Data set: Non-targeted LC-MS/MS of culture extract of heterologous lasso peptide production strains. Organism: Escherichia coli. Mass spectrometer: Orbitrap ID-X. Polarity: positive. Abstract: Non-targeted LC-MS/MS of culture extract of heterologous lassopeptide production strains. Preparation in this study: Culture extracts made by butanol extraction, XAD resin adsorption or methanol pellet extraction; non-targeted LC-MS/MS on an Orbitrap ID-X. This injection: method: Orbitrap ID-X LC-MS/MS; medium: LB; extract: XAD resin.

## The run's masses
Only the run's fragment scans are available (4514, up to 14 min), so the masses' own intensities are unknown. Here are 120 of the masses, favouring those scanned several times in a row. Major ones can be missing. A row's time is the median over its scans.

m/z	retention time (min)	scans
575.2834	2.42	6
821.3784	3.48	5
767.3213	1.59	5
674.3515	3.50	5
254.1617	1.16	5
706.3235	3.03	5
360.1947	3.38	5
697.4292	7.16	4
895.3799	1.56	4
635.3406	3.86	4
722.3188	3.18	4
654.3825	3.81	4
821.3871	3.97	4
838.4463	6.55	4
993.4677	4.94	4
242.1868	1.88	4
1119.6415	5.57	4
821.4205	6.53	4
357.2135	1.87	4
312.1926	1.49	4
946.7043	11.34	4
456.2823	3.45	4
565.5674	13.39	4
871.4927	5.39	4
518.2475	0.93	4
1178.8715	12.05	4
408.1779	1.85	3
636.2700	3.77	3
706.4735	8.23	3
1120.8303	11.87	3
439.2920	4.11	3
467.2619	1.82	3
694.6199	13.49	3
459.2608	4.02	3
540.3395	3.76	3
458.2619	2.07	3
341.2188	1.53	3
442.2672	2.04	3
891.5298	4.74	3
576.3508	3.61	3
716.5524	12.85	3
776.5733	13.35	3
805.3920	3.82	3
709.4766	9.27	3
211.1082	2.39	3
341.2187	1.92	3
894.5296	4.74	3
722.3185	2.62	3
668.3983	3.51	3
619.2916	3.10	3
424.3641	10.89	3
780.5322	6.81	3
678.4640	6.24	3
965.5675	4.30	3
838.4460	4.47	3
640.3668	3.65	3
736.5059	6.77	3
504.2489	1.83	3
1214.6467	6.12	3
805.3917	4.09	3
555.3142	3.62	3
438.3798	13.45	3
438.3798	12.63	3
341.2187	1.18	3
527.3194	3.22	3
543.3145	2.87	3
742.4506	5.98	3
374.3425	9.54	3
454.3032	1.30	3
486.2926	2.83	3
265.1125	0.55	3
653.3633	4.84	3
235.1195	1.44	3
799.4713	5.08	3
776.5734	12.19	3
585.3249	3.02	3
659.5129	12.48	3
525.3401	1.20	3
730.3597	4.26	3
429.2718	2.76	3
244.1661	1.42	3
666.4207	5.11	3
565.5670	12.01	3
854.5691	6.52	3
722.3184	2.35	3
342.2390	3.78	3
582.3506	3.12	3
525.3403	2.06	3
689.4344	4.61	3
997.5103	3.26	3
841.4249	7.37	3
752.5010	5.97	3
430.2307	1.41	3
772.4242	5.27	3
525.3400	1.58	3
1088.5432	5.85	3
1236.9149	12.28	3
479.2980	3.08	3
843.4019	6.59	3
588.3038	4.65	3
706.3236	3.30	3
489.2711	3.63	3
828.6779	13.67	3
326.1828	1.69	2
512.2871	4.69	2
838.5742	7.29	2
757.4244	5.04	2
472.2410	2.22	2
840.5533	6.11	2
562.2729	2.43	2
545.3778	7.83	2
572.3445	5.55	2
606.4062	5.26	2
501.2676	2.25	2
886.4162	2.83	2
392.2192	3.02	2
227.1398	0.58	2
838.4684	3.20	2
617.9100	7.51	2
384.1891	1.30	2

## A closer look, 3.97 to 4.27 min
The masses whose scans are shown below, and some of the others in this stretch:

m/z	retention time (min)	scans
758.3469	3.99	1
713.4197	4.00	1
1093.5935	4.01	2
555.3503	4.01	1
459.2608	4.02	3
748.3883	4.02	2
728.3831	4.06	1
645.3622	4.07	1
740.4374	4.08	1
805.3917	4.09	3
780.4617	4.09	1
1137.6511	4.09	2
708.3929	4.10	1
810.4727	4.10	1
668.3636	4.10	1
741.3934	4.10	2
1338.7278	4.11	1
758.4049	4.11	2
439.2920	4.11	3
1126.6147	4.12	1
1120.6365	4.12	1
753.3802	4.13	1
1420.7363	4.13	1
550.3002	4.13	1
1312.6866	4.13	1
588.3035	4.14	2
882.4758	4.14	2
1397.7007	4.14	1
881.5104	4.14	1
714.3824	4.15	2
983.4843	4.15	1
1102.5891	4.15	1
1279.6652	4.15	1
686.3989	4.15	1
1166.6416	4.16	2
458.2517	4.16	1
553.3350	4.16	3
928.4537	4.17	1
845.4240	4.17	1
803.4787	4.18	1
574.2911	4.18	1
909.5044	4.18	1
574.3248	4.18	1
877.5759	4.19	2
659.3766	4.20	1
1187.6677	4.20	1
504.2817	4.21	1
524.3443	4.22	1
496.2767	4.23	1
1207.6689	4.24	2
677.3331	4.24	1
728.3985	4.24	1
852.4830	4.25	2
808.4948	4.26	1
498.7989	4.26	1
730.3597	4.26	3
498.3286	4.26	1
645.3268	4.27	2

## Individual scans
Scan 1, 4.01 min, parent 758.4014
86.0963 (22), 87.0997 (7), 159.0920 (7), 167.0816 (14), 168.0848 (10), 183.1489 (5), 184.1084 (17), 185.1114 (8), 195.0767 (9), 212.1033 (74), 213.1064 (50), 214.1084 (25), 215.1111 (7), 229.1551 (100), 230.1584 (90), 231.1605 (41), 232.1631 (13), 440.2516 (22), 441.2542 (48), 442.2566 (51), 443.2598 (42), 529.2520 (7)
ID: By mass alone: 167.0816 C8H11N2O2+, 159.0920 C10H11N2+, 86.0963 C5H12N+. Possible markers: 86.0963 (leucine or isoleucine immonium).

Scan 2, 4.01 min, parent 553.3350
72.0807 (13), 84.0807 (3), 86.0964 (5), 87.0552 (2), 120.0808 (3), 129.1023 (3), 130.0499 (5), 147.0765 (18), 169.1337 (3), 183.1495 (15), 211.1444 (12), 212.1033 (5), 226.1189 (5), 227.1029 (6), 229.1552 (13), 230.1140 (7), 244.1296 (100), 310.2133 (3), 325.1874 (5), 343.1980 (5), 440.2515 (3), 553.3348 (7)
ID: Tentatively CC(C)CC(N)C(=O)N1CCCC1C(=O)NC(C(=O)N1CCCC1C(=O)NC(CCC(N)=O)C(=O)O)C(C)C or a related isomer (C26H44N6O7, [M+H]+).
Peaks:
  553.3348 = C26H45N6O7+ (precursor)
  343.1980 = C15H27N4O5+
  325.1874 = C15H25N4O4+
  244.1296 = C10H18N3O4+
  230.1140 = C9H16N3O4+
  229.1552 = C11H21N2O3+
  227.1029 = C10H15N2O4+
  226.1189 = C10H16N3O3+
  212.1033 = C9H14N3O3+
  211.1444 = C11H19N2O2+
  183.1495 = C10H19N2O+
  147.0765 = C5H11N2O3+
  130.0499 = C5H8NO3+
  86.0964 = C5H12N+
  72.0807 = C4H10N+

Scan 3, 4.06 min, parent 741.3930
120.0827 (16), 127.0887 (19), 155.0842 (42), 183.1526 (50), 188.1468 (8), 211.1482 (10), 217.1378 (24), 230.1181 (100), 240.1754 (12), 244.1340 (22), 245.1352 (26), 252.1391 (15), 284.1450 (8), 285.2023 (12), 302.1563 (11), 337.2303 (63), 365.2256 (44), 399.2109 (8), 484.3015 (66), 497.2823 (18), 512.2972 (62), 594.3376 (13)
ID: Likely formula C36H52N8O9 ([M+H]+, ion C36H53N8O9+).
Structure candidates for C36H52N8O9 [M+H]+, most likely first:
  CCC(C)C(NC(=O)C1CCCN1C(=O)CNC(=O)C1CCCN1C(=O)C(N)Cc1ccccc1)C(=O)N1CCCC1C(=O)NC(CC(N)=O)C(=O)O: 0.47
  none of these: 0.53
Peaks:
  337.2303 = C11H29N8O4+
  285.2023 = C12H25N6O2+
  284.1450 = C9H22N3O7+
  252.1391 = C17H18NO+
  245.1352 = C8H17N6O3+
  244.1340 = C15H18NO2+
  240.1754 = C17H22N+
  230.1181 = C14H16NO2+
  211.1482 = C16H19+

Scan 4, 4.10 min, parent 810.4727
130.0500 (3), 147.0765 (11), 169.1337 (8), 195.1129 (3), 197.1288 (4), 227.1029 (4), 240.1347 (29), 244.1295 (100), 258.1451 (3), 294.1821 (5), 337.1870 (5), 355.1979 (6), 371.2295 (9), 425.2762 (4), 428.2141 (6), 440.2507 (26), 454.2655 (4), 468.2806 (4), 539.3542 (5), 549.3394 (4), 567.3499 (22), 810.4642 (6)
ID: By mass alone: 169.1337 C9H17N2O+, 147.0765 C5H11N2O3+.

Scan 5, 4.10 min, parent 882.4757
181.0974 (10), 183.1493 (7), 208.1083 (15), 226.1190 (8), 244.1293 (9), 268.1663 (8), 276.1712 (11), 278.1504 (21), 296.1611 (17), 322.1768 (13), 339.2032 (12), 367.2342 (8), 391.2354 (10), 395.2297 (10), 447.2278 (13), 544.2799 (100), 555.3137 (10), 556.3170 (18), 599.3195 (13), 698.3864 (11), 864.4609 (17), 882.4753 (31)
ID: Not annotated.

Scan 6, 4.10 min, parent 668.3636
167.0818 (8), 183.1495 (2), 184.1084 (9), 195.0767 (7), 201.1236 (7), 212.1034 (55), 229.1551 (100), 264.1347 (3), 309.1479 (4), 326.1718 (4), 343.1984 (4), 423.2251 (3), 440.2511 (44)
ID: Likely formula C30H49N7O10 ([M+H]+, ion C30H50N7O10+). Likely class: Peptidomimetics.
Peaks:
  343.1984 = C15H27N4O5+
  309.1479 = C20H21O3+
  229.1551 = C11H21N2O3+
  212.1034 = C9H14N3O3+
  201.1236 = C9H17N2O3+
  195.0767 = C9H11N2O3+
  184.1084 = C8H14N3O2+
  167.0818 = C8H11N2O2+

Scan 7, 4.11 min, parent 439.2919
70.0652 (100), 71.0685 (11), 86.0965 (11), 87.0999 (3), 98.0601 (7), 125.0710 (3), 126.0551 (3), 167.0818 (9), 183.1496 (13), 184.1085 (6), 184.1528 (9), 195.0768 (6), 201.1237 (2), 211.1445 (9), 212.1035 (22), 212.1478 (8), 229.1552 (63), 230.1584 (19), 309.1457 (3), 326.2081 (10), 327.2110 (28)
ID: Likely formula C22H38N4O5 ([M+H]+, ion C22H39N4O5+).
Peaks:
  326.2081 = C16H28N3O4+ loss of C6H11NO
  229.1552 = C11H21N2O3+
  212.1035 = C9H14N3O3+
  211.1445 = C11H19N2O2+
  195.0768 = C9H11N2O3+
  184.1085 = C8H14N3O2+
  183.1496 = C10H19N2O+
  167.0818 = C8H11N2O2+
  98.0601 = C5H8NO+
  86.0965 = C5H12N+
  70.0652 = C4H8N+

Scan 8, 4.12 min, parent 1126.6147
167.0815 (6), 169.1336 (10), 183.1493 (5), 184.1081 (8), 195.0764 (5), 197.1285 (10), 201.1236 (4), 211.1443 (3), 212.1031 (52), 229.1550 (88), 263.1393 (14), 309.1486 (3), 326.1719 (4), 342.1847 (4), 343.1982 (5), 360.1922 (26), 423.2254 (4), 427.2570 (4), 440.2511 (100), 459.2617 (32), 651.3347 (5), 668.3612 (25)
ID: By mass alone: 169.1336 C9H17N2O+, 167.0815 C8H11N2O2+.

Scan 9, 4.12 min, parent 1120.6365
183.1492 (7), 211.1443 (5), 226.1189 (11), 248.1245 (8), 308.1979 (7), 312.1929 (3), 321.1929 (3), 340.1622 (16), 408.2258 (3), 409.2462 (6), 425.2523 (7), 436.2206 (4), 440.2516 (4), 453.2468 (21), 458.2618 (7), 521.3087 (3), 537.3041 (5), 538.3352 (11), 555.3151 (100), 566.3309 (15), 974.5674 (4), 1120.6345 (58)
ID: Tentative composition C51H86N13O15+. This ion alone may not settle the call. Much of the strong signal is not assigned to this ion.

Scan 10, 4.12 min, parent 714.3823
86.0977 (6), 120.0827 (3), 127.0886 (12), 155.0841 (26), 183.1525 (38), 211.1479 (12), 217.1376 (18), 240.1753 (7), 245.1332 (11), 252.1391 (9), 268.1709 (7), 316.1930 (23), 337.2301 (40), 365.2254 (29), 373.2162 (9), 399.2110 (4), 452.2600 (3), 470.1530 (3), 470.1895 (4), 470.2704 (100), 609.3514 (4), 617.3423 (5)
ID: Likely formula C35H51N7O9 ([M+H]+, ion C35H52N7O9+). Likely class: Polypeptides. This scan alone may not settle the call.
Structure candidates for C35H51N7O9 [M+H]+, most likely first:
  CCC(C)C(NC(=O)C1CCCN1C(=O)CNC(=O)C1CCCN1C(=O)C(Cc1ccccc1)NC(=O)C1CCCN1)C(=O)NC(CO)C(=O)O (in silico): 0.11
  none of these: 0.89
Peaks:
  470.1895 = C19H28N5O9+
  373.2162 = C26H29O2+
  365.2254 = C28H29+
  316.1930 = C8H26N7O6+
  268.1709 = C18H22NO+
  252.1391 = C17H18NO+
  245.1332 = C19H17+
  240.1753 = C17H22N+
  211.1479 = C16H19+

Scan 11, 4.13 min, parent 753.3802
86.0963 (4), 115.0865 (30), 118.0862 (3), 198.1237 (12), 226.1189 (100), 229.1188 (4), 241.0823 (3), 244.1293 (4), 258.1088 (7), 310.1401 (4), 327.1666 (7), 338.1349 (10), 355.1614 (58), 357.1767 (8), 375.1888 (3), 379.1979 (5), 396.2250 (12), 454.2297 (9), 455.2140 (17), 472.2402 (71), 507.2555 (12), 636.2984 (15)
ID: Likely formula C33H52N8O12 ([M+H]+, ion C33H53N8O12+).
Peaks:
  636.2984 = C28H42N7O10+ loss of C5H11NO2
  396.2250 = C18H30N5O5+
  258.1088 = C10H16N3O5+
  226.1189 = C10H16N3O3+
  198.1237 = C9H16N3O2+
  115.0865 = C5H11N2O+
  86.0963 = C5H12N+

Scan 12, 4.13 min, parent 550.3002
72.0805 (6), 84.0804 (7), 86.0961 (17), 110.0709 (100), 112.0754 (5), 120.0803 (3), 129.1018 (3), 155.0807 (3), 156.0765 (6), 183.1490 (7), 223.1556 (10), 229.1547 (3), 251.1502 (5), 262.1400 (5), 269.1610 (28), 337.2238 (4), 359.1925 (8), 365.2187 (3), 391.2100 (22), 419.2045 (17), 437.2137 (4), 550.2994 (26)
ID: Likely formula C25H39N7O7 ([M+H]+, ion C25H40N7O7+).
Peaks:
  550.2994 = C25H40N7O7+ (precursor)
  437.2137 = C19H29N6O6+ loss of C6H11NO
  419.2045 = C19H27N6O5+ loss of C6H13NO2
  391.2100 = C18H27N6O4+ loss of C7H13NO3
  359.1925 = C15H27N4O6+ loss of C10H13N3O
  269.1610 = C12H21N4O3+
  262.1400 = C10H20N3O5+
  223.1556 = C11H19N4O+
  183.1490 = C10H19N2O+
  156.0765 = C6H10N3O2+
  110.0709 = C5H8N3+
  86.0961 = C5H12N+
  84.0804 = C5H10N+
  72.0805 = C4H10N+

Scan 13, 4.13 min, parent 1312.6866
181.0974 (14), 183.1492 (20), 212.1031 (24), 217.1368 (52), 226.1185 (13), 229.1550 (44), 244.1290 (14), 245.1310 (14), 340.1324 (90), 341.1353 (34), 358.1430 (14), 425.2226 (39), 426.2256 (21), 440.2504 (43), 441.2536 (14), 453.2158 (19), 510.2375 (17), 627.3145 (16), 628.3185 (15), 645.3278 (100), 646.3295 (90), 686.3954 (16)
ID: Tentative composition C67H98N11O12S2+.
Peaks:
  229.1550 = C11H21N2O3+
  217.1368 = C10H21N2OS+
  183.1492 = C10H19N2O+

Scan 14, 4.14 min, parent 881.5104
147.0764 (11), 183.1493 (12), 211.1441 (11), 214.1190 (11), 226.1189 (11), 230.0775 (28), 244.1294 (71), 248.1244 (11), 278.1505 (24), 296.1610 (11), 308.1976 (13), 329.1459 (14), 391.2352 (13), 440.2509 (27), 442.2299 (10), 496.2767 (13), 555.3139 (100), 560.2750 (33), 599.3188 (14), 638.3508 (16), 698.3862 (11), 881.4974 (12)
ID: By mass alone: 147.0764 C5H11N2O3+.

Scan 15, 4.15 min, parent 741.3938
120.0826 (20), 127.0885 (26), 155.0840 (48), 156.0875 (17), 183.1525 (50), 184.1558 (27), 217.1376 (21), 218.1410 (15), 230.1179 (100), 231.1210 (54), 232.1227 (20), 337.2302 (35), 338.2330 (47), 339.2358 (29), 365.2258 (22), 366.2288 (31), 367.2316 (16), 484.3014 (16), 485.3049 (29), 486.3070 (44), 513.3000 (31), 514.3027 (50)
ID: Likely formula C36H52N8O9 ([M+H]+, ion C36H53N8O9+).
Structure candidates for C36H52N8O9 [M+H]+, most likely first:
  CCC(C)C(NC(=O)C1CCCN1C(=O)CNC(=O)C1CCCN1C(=O)C(N)Cc1ccccc1)C(=O)N1CCCC1C(=O)NC(CC(N)=O)C(=O)O: 0.47
  none of these: 0.53
Peaks:
  339.2358 = C12H31N6O5+
  337.2302 = C11H29N8O4+
  231.1210 = C7H15N6O3+
  230.1179 = C14H16NO2+
  218.1410 = C11H16N5+
  184.1558 = C8H18N5+

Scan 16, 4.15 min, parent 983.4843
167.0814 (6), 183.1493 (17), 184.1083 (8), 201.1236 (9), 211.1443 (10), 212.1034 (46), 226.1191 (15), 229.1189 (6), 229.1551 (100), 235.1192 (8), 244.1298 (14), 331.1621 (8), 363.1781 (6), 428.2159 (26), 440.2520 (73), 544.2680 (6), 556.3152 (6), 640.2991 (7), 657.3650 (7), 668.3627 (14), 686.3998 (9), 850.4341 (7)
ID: Likely formula C23H33N5O7 ([2M+H]+, ion C46H67N10O14+). This ion alone may not settle the call.
Peaks:
  235.1192 = C11H15N4O2+
  229.1551 = C11H21N2O3+
  226.1191 = C10H16N3O3+
  212.1034 = C9H14N3O3+
  211.1443 = C11H19N2O2+
  201.1236 = C9H17N2O3+
  184.1083 = C8H14N3O2+
  183.1493 = C10H19N2O+
  167.0814 = C8H11N2O2+

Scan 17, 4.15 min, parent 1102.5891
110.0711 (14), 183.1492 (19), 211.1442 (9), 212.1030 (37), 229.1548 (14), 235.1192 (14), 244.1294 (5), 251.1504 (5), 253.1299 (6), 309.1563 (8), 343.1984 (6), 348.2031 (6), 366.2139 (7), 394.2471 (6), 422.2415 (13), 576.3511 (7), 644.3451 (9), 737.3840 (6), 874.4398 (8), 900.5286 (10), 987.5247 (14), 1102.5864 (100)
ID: By mass alone: 110.0711 C5H8N3+. Possible markers: 110.0711 (histidine immonium).

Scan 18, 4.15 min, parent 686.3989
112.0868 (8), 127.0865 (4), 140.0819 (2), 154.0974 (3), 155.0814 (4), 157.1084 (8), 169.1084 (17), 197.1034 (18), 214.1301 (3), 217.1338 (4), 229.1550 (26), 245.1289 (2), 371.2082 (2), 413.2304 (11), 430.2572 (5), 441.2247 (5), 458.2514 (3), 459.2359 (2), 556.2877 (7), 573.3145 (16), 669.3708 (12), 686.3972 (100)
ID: Tentatively CCC(C)C(NC(=O)C1CCCN1C(=O)C(Cc1ccccc1)NC(=O)C1CCCN1C(=O)CNC(=O)C(N)CCCNC(=N)N)C(=O)O or a related isomer (C33H51N9O7, [M+H]+). Likely class: Polypeptides.
Peaks:
  686.3972 = C33H52N9O7+ (precursor)
  669.3708 = C33H49N8O7+ loss of NH3
  573.3145 = C27H41N8O6+ loss of C6H11NO
  556.2877 = C27H38N7O6+ loss of C6H14N2O
  459.2359 = C22H31N6O5+
  458.2514 = C22H32N7O4+
  441.2247 = C22H29N6O4+
  245.1289 = C14H17N2O2+
  229.1550 = C11H21N2O3+
  217.1338 = C13H17N2O+
  214.1301 = C8H16N5O2+
  197.1034 = C8H13N4O2+
  169.1084 = C7H13N4O+
  157.1084 = C6H13N4O+
  155.0814 = C7H11N2O2+
  154.0974 = C7H12N3O+
  140.0819 = C6H10N3O+
  127.0865 = C6H11N2O+
  112.0868 = C5H10N3+

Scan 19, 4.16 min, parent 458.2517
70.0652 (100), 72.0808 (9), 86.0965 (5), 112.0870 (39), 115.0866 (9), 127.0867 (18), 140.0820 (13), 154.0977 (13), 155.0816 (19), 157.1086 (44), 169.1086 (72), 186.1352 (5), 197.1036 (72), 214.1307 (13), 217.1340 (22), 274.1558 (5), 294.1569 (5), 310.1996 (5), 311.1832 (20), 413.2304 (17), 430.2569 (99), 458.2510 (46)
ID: Tentative composition C22H32N7O4+. Likely class: Carboxylic acids and derivatives.
Structure candidates for C22H31N7O4 [M+H]+, most likely first:
  N=C(N)NCCCC1NC(=O)CNC(=O)C2CCCN2C(=O)C(Cc2ccccc2)NC1=O (in silico): 0.08
  N=C(N)NCCCC1NC(=O)C(Cc2ccccc2)NC(=O)C2CCCN2C(=O)CNC1=O (in silico): 0.04
  none of these: 0.88
Peaks:
  458.2510 = C22H32N7O4+ (precursor)
  430.2569 = C21H32N7O3+ loss of CO
  413.2304 = C21H29N6O3+ loss of CH3NO
  311.1832 = C13H23N6O3+ loss of C9H9NO
  310.1996 = C13H24N7O2+ loss of C9H8O2
  294.1569 = C13H20N5O3+ loss of C9H12N2O
  274.1558 = C15H20N3O2+ loss of C7H12N4O2
  217.1340 = C13H17N2O+
  214.1307 = C8H16N5O2+
  197.1036 = C8H13N4O2+
  186.1352 = C7H16N5O+
  169.1086 = C7H13N4O+
  157.1086 = C6H13N4O+
  155.0816 = C7H11N2O2+
  154.0977 = C7H12N3O+
  140.0820 = C6H10N3O+
  127.0867 = C6H11N2O+
  115.0866 = C5H11N2O+
  112.0870 = C5H10N3+
  86.0965 = C5H12N+
  72.0808 = C4H10N+
  70.0652 = C4H8N+

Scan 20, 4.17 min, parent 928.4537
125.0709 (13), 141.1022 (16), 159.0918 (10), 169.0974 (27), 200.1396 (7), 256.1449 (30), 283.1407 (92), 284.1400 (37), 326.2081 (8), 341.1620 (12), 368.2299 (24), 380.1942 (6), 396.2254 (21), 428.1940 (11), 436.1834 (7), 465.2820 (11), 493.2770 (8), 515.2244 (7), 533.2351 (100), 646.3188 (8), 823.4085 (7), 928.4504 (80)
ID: Tentative composition C42H62N11O13+.
Peaks:
  928.4504 = C42H62N11O13+ (precursor)
  823.4085 = C39H55N10O10+ loss of C3H7NO3
  341.1620 = C18H21N4O3+
  284.1400 = C16H18N3O2+
  256.1449 = C15H18N3O+
  200.1396 = C9H18N3O2+
  169.0974 = C8H13N2O2+
  159.0918 = C10H11N2+
  141.1022 = C7H13N2O+
  125.0709 = C6H9N2O+

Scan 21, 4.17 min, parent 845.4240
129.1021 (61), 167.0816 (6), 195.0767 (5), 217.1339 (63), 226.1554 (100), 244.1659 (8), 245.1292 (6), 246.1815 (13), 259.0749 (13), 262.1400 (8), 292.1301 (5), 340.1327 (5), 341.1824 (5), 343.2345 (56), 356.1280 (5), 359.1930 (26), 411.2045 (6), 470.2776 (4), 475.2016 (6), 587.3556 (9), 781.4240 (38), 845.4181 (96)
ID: By mass alone: 167.0816 C8H11N2O2+, 129.1021 C6H13N2O+.

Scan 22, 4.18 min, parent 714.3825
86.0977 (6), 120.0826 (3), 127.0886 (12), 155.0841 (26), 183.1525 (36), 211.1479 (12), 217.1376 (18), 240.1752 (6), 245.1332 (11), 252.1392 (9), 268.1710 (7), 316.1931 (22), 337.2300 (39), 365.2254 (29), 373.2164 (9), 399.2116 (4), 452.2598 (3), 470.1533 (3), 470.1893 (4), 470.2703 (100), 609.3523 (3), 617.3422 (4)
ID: Likely formula C35H51N7O9 ([M+H]+, ion C35H52N7O9+). Likely class: Polypeptides. This scan alone may not settle the call.
Structure candidates for C35H51N7O9 [M+H]+, most likely first:
  CCC(C)C(NC(=O)C1CCCN1C(=O)CNC(=O)C1CCCN1C(=O)C(Cc1ccccc1)NC(=O)C1CCCN1)C(=O)NC(CO)C(=O)O (in silico): 0.11
  none of these: 0.89
Peaks:
  470.2703 = C31H36NO3+
  470.1893 = C19H28N5O9+
  373.2164 = C26H29O2+
  365.2254 = C28H29+
  316.1931 = C8H26N7O6+
  268.1710 = C18H22NO+
  252.1392 = C17H18NO+
  245.1332 = C19H17+
  240.1752 = C17H22N+
  211.1479 = C16H19+

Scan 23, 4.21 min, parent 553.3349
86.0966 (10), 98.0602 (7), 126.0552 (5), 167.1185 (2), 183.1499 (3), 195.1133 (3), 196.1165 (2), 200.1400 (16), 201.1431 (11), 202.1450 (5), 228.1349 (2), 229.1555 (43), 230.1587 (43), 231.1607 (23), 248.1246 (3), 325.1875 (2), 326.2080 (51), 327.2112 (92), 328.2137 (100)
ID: Tentatively CCC(C)C(NC(=O)C(N)CC(N)=O)C(=O)N1CCCC1C(=O)N1CCCC1C(=O)NC(CC(C)C)C(=O)O or a related isomer (C26H44N6O7, [M+H]+). Likely class: Polypeptides. This scan alone may not settle the call.
Peaks:
  328.2137 = C18H26N5O+
  326.2080 = C16H28N3O4+
  231.1607 = C13H19N4+
  229.1555 = C11H21N2O3+
  200.1400 = C9H18N3O2+
  126.0552 = C6H8NO2+
  98.0602 = C5H8NO+
  86.0966 = C5H12N+

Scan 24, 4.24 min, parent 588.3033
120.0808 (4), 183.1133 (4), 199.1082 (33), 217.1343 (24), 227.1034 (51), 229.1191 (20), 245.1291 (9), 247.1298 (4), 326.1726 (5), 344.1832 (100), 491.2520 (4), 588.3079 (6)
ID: Likely formula C29H41N5O8 ([M+H]+, ion C29H42N5O8+).
Structure candidates for C29H41N5O8 [M+H]+, most likely first:
  CC(C)C(NC(=O)C(CCC(=O)O)NC(=O)C1CCCN1C(=O)C(Cc1ccccc1)NC(=O)C1CCCN1)C(=O)O (in silico): 0.22
  none of these: 0.78
Peaks:
  588.3079 = C29H42N5O8+ (precursor)
  245.1291 = C14H17N2O2+
  229.1191 = C10H17N2O4+
  227.1034 = C10H15N2O4+
  217.1343 = C13H17N2O+
  199.1082 = C9H15N2O3+

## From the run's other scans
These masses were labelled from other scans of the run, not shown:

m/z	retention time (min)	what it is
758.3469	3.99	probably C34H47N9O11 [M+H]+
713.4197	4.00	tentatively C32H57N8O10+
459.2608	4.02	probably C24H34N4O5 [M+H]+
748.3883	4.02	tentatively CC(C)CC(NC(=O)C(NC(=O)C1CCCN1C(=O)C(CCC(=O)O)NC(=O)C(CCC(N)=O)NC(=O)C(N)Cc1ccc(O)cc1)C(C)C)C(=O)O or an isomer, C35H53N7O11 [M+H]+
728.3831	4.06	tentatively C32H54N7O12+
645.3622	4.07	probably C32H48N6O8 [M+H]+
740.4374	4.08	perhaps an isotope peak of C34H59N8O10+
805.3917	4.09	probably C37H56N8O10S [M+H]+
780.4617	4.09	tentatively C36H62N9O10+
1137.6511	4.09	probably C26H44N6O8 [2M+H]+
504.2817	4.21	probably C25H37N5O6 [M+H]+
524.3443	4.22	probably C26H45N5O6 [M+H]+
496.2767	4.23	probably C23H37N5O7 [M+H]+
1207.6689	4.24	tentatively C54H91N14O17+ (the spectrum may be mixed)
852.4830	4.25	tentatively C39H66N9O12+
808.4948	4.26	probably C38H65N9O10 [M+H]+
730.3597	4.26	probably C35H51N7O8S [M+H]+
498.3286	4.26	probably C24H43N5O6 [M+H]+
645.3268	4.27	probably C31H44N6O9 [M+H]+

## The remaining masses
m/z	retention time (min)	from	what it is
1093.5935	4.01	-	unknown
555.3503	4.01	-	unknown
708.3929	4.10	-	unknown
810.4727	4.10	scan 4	unknown
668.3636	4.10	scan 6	probably C30H49N7O10 [M+H]+
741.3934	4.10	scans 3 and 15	probably C36H52N8O9 [M+H]+
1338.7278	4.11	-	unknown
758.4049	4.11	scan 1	unknown
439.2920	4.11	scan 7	probably C22H38N4O5 [M+H]+
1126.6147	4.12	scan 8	unknown
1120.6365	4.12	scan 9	tentatively C51H86N13O15+ (the spectrum may be mixed)
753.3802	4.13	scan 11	probably C33H52N8O12 [M+H]+
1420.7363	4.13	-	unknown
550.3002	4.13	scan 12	probably C25H39N7O7 [M+H]+
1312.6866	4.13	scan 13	tentatively C67H98N11O12S2+
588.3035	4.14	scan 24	probably C29H41N5O8 [M+H]+
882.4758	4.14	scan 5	unknown
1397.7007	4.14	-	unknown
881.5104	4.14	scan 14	unknown
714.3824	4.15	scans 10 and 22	probably C35H51N7O9 [M+H]+
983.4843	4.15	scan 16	probably C23H33N5O7 [2M+H]+
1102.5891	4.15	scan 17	unknown
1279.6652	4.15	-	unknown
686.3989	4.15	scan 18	tentatively CCC(C)C(NC(=O)C1CCCN1C(=O)C(Cc1ccccc1)NC(=O)C1CCCN1C(=O)CNC(=O)C(N)CCCNC(=N)N)C(=O)O or an isomer, C33H51N9O7 [M+H]+
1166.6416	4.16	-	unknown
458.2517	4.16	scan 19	tentatively C22H32N7O4+
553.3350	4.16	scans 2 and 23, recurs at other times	tentatively CC(C)CC(N)C(=O)N1CCCC1C(=O)NC(C(=O)N1CCCC1C(=O)NC(CCC(N)=O)C(=O)O)C(C)C or an isomer, C26H44N6O7 [M+H]+ (perhaps background, or a peak's tail)
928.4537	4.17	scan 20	tentatively C42H62N11O13+
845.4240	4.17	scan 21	unknown
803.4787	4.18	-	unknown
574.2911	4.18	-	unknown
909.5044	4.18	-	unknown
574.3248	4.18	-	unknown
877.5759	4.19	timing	probably [2M+H]+ of the molecule that gives 439.2920 (C22H38N4O5)
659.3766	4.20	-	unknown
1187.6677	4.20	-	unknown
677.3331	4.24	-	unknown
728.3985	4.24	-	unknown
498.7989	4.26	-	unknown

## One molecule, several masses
- At 4.11 min, 2 masses probably come from one molecule, C22H38N4O5: 439.2920 [M+H]+ and 877.5759 [2M+H]+.